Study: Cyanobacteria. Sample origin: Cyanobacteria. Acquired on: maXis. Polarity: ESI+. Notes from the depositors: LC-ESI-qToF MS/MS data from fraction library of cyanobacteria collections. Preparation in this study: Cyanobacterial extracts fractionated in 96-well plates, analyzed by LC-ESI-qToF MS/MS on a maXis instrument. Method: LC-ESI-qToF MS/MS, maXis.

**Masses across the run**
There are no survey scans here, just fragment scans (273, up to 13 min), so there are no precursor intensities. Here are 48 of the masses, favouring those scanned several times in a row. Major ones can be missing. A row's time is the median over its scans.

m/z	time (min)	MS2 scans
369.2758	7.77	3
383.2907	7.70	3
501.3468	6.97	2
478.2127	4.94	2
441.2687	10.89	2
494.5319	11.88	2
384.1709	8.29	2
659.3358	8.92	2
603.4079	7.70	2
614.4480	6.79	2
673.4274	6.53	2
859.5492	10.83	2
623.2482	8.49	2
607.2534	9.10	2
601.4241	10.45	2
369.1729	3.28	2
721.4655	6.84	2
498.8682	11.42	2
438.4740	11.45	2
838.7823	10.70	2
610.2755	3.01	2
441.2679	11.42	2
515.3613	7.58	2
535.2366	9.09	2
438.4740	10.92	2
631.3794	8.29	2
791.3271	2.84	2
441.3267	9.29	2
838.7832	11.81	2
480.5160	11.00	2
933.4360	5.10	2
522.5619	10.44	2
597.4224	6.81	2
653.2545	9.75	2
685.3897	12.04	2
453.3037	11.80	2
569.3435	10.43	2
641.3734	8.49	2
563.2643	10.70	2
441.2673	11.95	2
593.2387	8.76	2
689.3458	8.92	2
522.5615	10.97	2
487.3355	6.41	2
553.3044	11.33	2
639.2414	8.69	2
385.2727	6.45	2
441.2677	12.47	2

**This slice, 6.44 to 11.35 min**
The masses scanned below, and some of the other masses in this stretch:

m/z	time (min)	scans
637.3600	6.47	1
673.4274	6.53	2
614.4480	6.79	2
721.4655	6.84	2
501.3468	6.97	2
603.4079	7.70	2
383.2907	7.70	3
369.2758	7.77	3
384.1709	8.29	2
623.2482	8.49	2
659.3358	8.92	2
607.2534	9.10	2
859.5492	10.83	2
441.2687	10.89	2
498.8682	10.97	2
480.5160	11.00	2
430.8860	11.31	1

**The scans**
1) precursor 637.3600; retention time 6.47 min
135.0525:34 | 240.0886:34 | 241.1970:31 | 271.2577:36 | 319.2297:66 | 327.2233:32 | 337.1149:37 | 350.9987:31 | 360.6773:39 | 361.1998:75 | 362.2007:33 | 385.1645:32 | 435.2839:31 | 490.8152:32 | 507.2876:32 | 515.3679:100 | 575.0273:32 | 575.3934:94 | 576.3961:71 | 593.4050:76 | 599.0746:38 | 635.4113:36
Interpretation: Ion formula probably C33H50N4NaO7+. Another ion of the same compound would help confirm this.
Peak assignments: 515.3679 C31H48N4NaO+

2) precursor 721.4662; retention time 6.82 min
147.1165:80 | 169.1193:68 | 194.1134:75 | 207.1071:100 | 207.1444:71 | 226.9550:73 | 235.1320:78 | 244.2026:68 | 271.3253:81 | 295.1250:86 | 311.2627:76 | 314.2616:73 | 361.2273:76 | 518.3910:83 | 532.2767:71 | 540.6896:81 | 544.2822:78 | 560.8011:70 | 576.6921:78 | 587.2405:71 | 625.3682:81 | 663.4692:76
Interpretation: Ion formula probably C44H65O8+. Another ion of the same compound would help confirm this.

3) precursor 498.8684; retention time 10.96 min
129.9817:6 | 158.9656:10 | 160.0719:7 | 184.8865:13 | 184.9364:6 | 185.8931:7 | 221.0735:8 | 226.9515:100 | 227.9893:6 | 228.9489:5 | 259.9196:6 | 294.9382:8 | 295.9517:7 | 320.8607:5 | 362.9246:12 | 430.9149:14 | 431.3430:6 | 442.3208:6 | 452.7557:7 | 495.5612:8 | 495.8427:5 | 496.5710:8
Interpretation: Reads as inorganic or metal-containing ion. This scan alone may not settle the call.

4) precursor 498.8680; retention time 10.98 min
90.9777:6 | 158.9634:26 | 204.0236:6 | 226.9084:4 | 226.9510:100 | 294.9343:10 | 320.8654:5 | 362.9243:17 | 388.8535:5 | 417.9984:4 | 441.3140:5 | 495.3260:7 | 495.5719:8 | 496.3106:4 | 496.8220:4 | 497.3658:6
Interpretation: Reads as inorganic or metal-containing ion.

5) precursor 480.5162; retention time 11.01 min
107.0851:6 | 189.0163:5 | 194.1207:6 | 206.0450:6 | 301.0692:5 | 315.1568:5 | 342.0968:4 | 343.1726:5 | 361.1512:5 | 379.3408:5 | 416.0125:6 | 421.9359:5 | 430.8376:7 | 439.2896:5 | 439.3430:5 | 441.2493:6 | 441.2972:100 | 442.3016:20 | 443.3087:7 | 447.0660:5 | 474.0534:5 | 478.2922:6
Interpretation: Ion formula probably C32H66NO+. Some main peaks are unassigned, so the spectrum may be mixed.

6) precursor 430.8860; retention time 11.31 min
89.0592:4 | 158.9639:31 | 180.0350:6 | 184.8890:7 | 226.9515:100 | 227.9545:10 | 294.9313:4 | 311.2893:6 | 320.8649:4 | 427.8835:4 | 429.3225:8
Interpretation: Reads as inorganic or metal-containing ion. This scan alone may not settle the call.

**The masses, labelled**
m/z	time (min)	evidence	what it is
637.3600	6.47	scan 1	tentatively C33H50N4NaO7+
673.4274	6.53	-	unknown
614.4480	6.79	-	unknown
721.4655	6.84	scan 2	tentatively C44H65O8+
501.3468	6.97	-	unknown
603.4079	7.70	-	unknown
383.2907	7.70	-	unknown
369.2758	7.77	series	likely a PEG-type polymer or detergent, in a series 44.026 Da apart in neutral mass
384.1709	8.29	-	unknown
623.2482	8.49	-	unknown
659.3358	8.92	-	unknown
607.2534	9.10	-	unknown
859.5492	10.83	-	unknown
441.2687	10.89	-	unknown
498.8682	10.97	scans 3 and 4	probably an inorganic or metal-containing ion
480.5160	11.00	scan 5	tentatively C32H66NO+ (the spectrum may be mixed)
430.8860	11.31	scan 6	probably an inorganic or metal-containing ion